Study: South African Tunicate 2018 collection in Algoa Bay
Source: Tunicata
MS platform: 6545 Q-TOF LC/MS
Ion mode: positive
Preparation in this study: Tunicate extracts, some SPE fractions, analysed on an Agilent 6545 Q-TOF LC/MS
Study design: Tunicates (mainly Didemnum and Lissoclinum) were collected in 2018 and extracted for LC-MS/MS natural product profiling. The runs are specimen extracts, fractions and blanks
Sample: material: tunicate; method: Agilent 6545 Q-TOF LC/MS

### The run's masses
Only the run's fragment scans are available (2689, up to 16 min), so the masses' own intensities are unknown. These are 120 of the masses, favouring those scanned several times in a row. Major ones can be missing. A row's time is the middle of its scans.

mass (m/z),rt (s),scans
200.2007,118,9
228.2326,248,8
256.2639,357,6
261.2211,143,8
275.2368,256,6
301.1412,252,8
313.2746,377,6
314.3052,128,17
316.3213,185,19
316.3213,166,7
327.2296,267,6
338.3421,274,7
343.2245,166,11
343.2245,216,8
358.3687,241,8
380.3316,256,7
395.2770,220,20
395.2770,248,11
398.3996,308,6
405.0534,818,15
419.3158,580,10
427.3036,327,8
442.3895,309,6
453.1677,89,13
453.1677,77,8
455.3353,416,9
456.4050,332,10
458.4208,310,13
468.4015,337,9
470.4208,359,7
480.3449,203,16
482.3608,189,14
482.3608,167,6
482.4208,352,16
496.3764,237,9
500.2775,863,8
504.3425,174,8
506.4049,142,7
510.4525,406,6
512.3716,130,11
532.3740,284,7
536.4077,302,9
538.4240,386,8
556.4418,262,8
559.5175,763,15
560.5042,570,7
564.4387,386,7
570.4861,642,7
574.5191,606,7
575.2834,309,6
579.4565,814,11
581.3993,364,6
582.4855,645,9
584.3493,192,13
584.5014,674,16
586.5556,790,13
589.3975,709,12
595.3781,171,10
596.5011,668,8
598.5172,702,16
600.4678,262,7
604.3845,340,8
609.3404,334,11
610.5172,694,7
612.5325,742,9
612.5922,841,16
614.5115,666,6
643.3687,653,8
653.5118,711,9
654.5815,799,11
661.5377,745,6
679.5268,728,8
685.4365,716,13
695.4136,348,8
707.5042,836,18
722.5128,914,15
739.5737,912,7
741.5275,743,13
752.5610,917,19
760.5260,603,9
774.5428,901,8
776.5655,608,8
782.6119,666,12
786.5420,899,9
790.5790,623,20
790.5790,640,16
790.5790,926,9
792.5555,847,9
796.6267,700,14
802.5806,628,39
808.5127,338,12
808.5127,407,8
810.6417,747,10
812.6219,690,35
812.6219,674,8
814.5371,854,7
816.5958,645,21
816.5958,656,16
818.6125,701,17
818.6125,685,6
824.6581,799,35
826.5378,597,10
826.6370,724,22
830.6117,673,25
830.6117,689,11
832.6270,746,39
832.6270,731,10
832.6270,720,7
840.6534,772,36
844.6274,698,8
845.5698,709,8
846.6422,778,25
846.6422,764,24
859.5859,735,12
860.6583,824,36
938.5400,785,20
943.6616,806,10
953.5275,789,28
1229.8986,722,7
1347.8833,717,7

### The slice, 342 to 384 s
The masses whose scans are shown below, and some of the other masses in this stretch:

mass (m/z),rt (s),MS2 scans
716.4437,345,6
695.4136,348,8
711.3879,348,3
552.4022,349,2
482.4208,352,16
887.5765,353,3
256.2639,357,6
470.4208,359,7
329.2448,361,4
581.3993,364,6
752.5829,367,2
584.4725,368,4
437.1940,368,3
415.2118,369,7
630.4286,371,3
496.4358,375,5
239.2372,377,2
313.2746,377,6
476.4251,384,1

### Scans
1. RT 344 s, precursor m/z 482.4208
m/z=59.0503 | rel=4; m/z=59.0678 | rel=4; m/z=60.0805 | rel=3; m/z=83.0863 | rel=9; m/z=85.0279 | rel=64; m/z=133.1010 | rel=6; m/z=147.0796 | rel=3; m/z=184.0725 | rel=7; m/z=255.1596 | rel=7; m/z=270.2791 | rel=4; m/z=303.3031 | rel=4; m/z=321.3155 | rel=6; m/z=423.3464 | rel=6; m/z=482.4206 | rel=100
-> Fragments are those of a acylcarnitine. Mass fits CAR 22:1, C29H55NO4, as [M+H]+. The chain is known only by its carbons and double bonds.

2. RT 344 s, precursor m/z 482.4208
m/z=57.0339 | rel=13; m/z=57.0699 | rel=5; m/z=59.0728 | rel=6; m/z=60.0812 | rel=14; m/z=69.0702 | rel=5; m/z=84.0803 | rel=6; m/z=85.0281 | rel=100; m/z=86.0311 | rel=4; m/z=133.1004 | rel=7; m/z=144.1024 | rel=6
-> Peaks explained: 85.0281 C4H5O2+, 60.0812 C3H10N+, 57.0339 C3H5O+. Composition C29H56NO4+; not identified further. Confidence 1.00. Likely class: Fatty Acyls.

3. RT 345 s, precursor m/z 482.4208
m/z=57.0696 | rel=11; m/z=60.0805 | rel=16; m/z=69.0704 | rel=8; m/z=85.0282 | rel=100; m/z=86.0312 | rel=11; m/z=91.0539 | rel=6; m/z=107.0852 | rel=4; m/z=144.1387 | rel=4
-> Composition C29H56NO4+; not identified further. Confidence 0.97.

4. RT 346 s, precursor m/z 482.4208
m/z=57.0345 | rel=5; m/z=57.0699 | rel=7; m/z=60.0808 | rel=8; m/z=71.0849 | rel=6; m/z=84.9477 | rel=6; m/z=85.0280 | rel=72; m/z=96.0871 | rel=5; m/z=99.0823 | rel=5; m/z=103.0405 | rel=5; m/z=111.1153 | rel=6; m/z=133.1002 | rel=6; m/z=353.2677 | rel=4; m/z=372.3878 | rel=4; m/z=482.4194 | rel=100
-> Lipid: CAR 22:1 (C29H55NO4, [M+H]+).

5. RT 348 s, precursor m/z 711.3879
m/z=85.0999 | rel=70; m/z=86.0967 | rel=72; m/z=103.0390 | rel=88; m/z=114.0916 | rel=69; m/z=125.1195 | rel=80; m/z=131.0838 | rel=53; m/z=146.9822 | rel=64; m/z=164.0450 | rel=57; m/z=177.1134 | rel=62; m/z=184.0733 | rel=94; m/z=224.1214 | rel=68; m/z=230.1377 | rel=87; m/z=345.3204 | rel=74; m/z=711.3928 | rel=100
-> Fragments with one fitting formula: 114.0916 C6H12NO+, 103.0390 C4H7O3+, 86.0967 C5H12N+. No confident formula. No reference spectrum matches.

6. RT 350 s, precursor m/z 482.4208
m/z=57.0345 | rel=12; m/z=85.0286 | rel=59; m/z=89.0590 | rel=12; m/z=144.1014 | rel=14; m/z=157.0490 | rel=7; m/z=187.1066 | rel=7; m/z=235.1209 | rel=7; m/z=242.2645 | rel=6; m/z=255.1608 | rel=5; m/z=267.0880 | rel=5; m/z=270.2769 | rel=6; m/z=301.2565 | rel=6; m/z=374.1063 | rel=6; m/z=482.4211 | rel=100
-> CAR 22:1, C29H55NO4, [M+H]+; acylcarnitine by its class-specific fragments. The chain is known only by its carbons and double bonds.

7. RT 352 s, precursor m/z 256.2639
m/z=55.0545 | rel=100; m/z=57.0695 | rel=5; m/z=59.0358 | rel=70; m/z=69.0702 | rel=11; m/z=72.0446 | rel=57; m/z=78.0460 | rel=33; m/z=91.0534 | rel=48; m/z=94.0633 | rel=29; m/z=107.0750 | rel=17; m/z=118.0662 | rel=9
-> Ion formula probably C16H34NO+. Confidence 0.54.

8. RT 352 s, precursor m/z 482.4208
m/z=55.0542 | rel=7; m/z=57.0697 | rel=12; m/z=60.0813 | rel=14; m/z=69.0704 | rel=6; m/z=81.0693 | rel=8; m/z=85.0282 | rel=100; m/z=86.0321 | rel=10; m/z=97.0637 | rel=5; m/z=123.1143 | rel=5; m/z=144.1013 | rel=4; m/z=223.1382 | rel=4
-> Assigned product ions: 85.0282 C4H5O2+, 81.0693 C6H9+, 69.0704 C5H9+, 60.0813 C3H10N+, 57.0697 C4H9+, 55.0542 C4H7+. Composition C29H56NO4+; not identified further. Confidence 0.97.

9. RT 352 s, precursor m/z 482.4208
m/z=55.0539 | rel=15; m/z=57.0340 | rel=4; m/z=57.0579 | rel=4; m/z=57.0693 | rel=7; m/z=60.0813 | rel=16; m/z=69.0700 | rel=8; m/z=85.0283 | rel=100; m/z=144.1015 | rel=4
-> Fragments: 85.0283 C4H5O2+, 69.0700 C5H9+, 60.0813 C3H10N+, 55.0539 C4H7+. Composition C29H56NO4+; not identified further. Confidence 1.00. Likely class: Fatty Acyls.

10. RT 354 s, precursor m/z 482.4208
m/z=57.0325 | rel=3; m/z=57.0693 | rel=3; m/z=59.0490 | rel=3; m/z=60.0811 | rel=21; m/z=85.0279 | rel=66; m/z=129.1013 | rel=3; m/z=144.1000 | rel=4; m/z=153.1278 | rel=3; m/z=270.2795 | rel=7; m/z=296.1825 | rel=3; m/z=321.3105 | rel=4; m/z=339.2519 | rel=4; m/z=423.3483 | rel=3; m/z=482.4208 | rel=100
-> Assigned product ions: 85.0279 C4H5O2+, 60.0811 C3H10N+. CAR 22:1, C29H55NO4, [M+H]+; acylcarnitine by its class-specific fragments. The chain is known only by its carbons and double bonds.

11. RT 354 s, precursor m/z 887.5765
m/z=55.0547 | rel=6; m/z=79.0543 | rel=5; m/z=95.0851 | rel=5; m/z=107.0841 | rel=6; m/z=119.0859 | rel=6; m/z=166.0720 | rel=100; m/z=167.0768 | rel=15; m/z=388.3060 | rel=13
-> Fragments with one fitting formula: 119.0859 C9H11+, 95.0851 C7H11+, 55.0547 C4H7+. No confident formula. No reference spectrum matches.

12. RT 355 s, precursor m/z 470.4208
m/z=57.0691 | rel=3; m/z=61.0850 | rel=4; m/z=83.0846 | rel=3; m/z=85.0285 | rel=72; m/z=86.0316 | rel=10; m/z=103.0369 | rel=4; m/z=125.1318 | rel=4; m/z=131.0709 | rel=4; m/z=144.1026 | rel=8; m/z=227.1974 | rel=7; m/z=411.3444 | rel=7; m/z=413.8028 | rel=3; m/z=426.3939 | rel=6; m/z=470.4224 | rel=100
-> Fragment formulas: 426.3939 C26H52NO3+, 411.3444 C25H47O4+, 144.1026 C7H14NO2+, 131.0709 C6H11O3+, 125.1318 C9H17+, 85.0285 C4H5O2+. acylcarnitine; CAR 21:0; C28H55NO4; [M+H]+. The spectrum gives chain length, not branching or attachment site.

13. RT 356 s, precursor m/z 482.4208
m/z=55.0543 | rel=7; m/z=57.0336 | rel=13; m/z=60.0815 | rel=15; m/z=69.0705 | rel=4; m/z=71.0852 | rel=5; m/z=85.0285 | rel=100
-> Composition C29H56NO4+; not identified further. Confidence 1.00. Likely class: Fatty Acyls.

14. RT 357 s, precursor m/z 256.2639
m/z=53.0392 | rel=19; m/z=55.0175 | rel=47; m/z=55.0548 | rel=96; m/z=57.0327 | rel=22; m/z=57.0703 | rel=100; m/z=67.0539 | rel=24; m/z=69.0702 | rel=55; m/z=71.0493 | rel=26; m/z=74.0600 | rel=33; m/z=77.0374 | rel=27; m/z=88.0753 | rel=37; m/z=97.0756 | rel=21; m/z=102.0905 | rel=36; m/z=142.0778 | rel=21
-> Likely formula C16H33NO ([M+H]+, ion C16H34NO+). Confidence 0.94.
Possible structures for C16H33NO [M+H]+ (probability): 8% Palmitamide, CCCCCCCCCCCCCCCC(N)=O | 92% something else

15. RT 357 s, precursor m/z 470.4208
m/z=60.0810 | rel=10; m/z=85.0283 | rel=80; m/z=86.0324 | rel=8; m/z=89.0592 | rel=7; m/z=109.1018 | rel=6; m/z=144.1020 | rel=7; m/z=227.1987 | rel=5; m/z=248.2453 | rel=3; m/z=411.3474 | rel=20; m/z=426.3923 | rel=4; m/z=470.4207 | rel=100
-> Peaks explained: 411.3474 C25H47O4+, 144.1020 C7H14NO2+, 85.0283 C4H5O2+, 60.0810 C3H10N+. Level 3: CAR 21:0 | C28H55NO4 | [M+H]+. Branching and the place of the chain on the backbone are not determined.

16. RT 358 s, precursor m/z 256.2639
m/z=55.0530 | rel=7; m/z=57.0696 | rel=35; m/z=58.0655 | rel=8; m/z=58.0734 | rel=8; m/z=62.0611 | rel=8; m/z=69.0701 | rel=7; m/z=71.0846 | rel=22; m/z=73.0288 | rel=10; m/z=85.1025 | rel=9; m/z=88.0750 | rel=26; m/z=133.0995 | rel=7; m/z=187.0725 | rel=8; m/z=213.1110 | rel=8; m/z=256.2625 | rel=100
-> Assigned ions: 88.0750 C4H10NO+, 71.0846 C5H11+, 57.0696 C4H9+. Likely formula C16H33NO ([M+H]+, ion C16H34NO+). Confidence 0.96.

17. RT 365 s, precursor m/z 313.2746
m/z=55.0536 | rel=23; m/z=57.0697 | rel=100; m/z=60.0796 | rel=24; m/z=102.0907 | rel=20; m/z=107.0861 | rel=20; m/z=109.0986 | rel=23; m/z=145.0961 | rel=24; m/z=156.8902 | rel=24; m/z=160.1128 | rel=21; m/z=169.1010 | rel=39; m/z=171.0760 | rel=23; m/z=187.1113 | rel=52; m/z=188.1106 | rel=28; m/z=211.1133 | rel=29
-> Ion formula probably C19H37O3+. Some main peaks are unassigned, so the spectrum may be mixed.

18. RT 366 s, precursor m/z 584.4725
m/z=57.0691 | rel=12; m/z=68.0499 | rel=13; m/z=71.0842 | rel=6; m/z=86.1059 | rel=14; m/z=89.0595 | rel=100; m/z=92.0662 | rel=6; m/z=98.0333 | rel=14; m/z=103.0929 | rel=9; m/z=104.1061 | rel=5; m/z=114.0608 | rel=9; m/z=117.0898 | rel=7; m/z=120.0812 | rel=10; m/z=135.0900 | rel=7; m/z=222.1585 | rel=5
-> Likely formula C30H62O9 ([M+NH4]+, ion C30H66NO9+). Confidence 0.85.
Possible structures for C30H62O9 [M+NH4]+ (probability): 45% CCCCCCCCCCCCCCOCCOCCOCCOCCOCCOCCOCCOCCO | 15% CCCCCCCOCCOCCOCCOCCOCCOCCOCCOCCOCCCCCCC | 5% CCCCCCCCOCCOCCOCCOCCOCCOCCOCCOCCOCCCCCC | 35% something else

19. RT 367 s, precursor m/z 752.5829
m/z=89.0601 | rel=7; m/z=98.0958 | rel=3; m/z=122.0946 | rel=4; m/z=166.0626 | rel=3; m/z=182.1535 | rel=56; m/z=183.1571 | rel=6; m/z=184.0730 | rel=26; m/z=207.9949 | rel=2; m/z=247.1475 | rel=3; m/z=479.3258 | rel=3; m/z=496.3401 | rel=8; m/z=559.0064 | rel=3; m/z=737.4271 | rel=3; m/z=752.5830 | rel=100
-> Fragments with one fitting formula: 98.0958 C6H12N+, 89.0601 C4H9O2+. No confident formula. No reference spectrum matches.

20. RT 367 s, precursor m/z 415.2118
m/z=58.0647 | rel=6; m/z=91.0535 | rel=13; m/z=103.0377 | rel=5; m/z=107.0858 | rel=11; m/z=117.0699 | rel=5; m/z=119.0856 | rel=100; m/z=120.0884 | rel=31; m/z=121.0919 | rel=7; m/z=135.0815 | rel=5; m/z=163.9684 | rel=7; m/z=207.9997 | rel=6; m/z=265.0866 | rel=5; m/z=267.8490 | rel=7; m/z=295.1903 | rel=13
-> Likely formula C24H30O6 ([M+H]+, ion C24H31O6+). Confidence 0.80.

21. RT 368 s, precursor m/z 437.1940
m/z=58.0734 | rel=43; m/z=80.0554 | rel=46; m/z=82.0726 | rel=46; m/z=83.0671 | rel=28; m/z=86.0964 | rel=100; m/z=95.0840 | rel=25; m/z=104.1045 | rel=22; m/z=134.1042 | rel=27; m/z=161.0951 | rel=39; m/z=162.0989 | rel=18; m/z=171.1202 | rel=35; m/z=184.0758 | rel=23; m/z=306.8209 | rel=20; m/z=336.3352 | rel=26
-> Fragments with one fitting formula: 86.0964 C5H12N+. No confident formula. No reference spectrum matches.

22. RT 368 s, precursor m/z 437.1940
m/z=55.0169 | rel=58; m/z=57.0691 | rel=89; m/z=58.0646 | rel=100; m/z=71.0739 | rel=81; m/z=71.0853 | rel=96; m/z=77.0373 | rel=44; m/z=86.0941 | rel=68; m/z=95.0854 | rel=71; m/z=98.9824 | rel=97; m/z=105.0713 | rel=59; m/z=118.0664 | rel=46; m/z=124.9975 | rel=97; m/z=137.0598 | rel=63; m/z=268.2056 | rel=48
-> Composition C24H30NaO6+; not identified further. This ion alone may not settle the call.

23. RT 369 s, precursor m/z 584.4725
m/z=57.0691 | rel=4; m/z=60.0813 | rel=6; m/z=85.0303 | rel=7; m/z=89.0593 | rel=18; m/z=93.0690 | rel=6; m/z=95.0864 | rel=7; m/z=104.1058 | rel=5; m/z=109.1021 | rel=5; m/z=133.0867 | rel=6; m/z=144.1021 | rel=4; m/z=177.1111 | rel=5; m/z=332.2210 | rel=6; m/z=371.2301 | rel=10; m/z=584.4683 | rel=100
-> Fragments with one fitting formula: 133.0867 C6H13O3+, 93.0690 C7H9+, 89.0593 C4H9O2+, 60.0813 C3H10N+, 57.0691 C4H9+. No confident formula. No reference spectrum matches.

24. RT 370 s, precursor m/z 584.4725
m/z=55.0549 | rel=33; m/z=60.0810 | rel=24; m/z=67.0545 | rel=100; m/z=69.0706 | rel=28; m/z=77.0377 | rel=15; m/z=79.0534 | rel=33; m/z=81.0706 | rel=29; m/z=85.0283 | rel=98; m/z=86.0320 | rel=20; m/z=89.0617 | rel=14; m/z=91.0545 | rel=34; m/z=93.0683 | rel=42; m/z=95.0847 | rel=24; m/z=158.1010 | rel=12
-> Ion formula probably C30H66NO9+. A better scan would help confirm this. Confidence 0.74.

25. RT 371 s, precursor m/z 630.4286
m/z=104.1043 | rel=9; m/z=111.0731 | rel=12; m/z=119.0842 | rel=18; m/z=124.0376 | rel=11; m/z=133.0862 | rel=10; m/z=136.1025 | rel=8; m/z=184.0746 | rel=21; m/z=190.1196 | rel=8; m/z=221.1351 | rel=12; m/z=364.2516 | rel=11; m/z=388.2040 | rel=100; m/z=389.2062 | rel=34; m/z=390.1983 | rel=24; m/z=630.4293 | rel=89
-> Fragments with one fitting formula: 133.0862 C6H13O3+. No confident formula. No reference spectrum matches.

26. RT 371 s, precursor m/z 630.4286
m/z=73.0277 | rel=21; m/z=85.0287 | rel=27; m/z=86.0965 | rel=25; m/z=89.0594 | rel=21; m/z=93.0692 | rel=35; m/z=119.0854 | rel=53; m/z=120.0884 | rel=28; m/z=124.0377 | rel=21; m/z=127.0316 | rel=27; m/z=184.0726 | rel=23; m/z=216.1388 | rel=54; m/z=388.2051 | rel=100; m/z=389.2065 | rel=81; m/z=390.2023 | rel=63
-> Fragments with one fitting formula: 119.0854 C9H11+, 93.0692 C7H9+, 86.0965 C5H12N+, 85.0287 C4H5O2+, 73.0277 C3H5O2+. No confident formula. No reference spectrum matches.

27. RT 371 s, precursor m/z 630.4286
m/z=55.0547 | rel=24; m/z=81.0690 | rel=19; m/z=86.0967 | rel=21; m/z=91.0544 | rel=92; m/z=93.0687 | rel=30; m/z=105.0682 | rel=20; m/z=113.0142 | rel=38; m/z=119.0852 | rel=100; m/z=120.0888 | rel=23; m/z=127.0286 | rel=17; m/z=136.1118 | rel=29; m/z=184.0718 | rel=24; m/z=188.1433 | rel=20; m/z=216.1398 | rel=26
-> Fragments with one fitting formula: 136.1118 C9H14N+, 119.0852 C9H11+, 91.0544 C7H7+, 86.0967 C5H12N+, 55.0547 C4H7+. No confident formula. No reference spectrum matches.

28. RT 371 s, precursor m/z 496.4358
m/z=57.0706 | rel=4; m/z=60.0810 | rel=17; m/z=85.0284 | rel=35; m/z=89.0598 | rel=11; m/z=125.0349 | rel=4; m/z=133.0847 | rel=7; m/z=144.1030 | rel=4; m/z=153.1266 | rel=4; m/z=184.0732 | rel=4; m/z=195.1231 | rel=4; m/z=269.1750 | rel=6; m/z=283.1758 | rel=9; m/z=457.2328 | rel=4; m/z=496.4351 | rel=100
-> A weak lead: CAR 23:1, C30H57NO4, [M+H]+. Confidence 0.64.

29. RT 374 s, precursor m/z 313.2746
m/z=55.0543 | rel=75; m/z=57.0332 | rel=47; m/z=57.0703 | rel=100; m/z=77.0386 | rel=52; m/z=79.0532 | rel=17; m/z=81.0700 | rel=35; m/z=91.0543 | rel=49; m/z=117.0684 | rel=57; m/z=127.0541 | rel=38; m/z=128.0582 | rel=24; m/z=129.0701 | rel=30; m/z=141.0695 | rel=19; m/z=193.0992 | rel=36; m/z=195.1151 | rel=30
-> Fragments with one fitting formula: 91.0543 C7H7+, 77.0386 C6H5+, 57.0703 C4H9+, 57.0332 C3H5O+, 55.0543 C4H7+. No confident formula. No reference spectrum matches.

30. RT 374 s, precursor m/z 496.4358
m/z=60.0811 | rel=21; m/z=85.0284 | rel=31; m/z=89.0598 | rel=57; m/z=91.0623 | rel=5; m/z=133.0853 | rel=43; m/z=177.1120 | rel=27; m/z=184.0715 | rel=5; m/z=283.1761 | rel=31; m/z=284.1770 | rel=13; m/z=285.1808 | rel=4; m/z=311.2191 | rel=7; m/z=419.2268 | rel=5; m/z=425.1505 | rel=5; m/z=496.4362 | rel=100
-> A weak lead: CAR 23:1, C30H57NO4, [M+H]+. A better scan would help confirm this. Confidence 0.69.

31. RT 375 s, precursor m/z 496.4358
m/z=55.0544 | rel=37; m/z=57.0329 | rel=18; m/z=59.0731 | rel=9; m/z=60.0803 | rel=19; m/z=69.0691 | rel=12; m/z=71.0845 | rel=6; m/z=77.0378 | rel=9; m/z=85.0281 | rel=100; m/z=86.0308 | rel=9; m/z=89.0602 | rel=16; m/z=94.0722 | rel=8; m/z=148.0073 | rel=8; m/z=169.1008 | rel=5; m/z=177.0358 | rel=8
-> Ion formula probably C30H58NO4+. Confidence 0.68. Likely class: Fatty Acyls.

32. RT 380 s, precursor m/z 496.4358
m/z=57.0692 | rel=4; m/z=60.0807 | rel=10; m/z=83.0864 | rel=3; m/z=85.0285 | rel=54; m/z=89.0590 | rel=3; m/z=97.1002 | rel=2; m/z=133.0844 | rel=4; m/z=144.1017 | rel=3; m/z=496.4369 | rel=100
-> acylcarnitine; CAR 23:1; C30H57NO4; [M+H]+.

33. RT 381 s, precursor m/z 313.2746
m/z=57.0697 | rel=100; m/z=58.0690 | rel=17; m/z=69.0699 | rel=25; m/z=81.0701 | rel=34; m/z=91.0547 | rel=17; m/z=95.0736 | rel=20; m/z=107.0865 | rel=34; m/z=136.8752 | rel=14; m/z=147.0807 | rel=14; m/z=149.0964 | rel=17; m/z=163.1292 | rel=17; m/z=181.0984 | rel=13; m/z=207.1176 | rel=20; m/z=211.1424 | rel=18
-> Ion formula probably C19H37O3+.

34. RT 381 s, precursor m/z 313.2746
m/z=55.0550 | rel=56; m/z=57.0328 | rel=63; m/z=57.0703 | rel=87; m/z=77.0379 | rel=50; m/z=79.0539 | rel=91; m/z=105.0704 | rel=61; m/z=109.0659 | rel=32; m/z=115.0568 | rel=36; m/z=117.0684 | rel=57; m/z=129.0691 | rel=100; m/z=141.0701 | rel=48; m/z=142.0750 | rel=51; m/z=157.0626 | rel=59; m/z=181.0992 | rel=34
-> Ion formula probably C19H37O3+.

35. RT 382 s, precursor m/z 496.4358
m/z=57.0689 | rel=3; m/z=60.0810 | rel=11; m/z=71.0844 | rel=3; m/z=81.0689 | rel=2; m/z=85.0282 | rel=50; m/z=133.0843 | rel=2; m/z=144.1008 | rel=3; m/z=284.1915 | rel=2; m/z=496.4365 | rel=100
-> Level 3: CAR 23:1 | C30H57NO4 | [M+H]+. The chain is known only by its carbons and double bonds.

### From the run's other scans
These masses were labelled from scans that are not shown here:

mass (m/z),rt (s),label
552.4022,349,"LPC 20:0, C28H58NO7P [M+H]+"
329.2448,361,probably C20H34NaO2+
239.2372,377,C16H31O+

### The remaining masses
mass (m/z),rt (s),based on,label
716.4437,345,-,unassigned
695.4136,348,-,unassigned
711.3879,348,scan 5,unassigned
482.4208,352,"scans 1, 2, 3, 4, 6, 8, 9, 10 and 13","CAR 22:1, C29H55NO4 [M+H]+"
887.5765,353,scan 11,unassigned
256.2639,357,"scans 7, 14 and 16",probably C16H33NO [M+H]+
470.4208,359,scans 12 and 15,"CAR 21:0, C28H55NO4 [M+H]+"
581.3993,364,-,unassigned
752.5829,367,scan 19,unassigned
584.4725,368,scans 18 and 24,probably C30H62O9 [M+NH4]+
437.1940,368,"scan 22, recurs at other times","probably C24H30NaO6+ (perhaps background, or a peak's tail)"
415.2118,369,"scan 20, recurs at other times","probably C24H30O6 [M+H]+ (perhaps background, or a peak's tail)"
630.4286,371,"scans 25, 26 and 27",unassigned
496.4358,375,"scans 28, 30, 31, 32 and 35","CAR 23:1, C30H57NO4 [M+H]+"
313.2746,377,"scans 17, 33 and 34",tentatively C19H37O3+ (the spectrum may be mixed)
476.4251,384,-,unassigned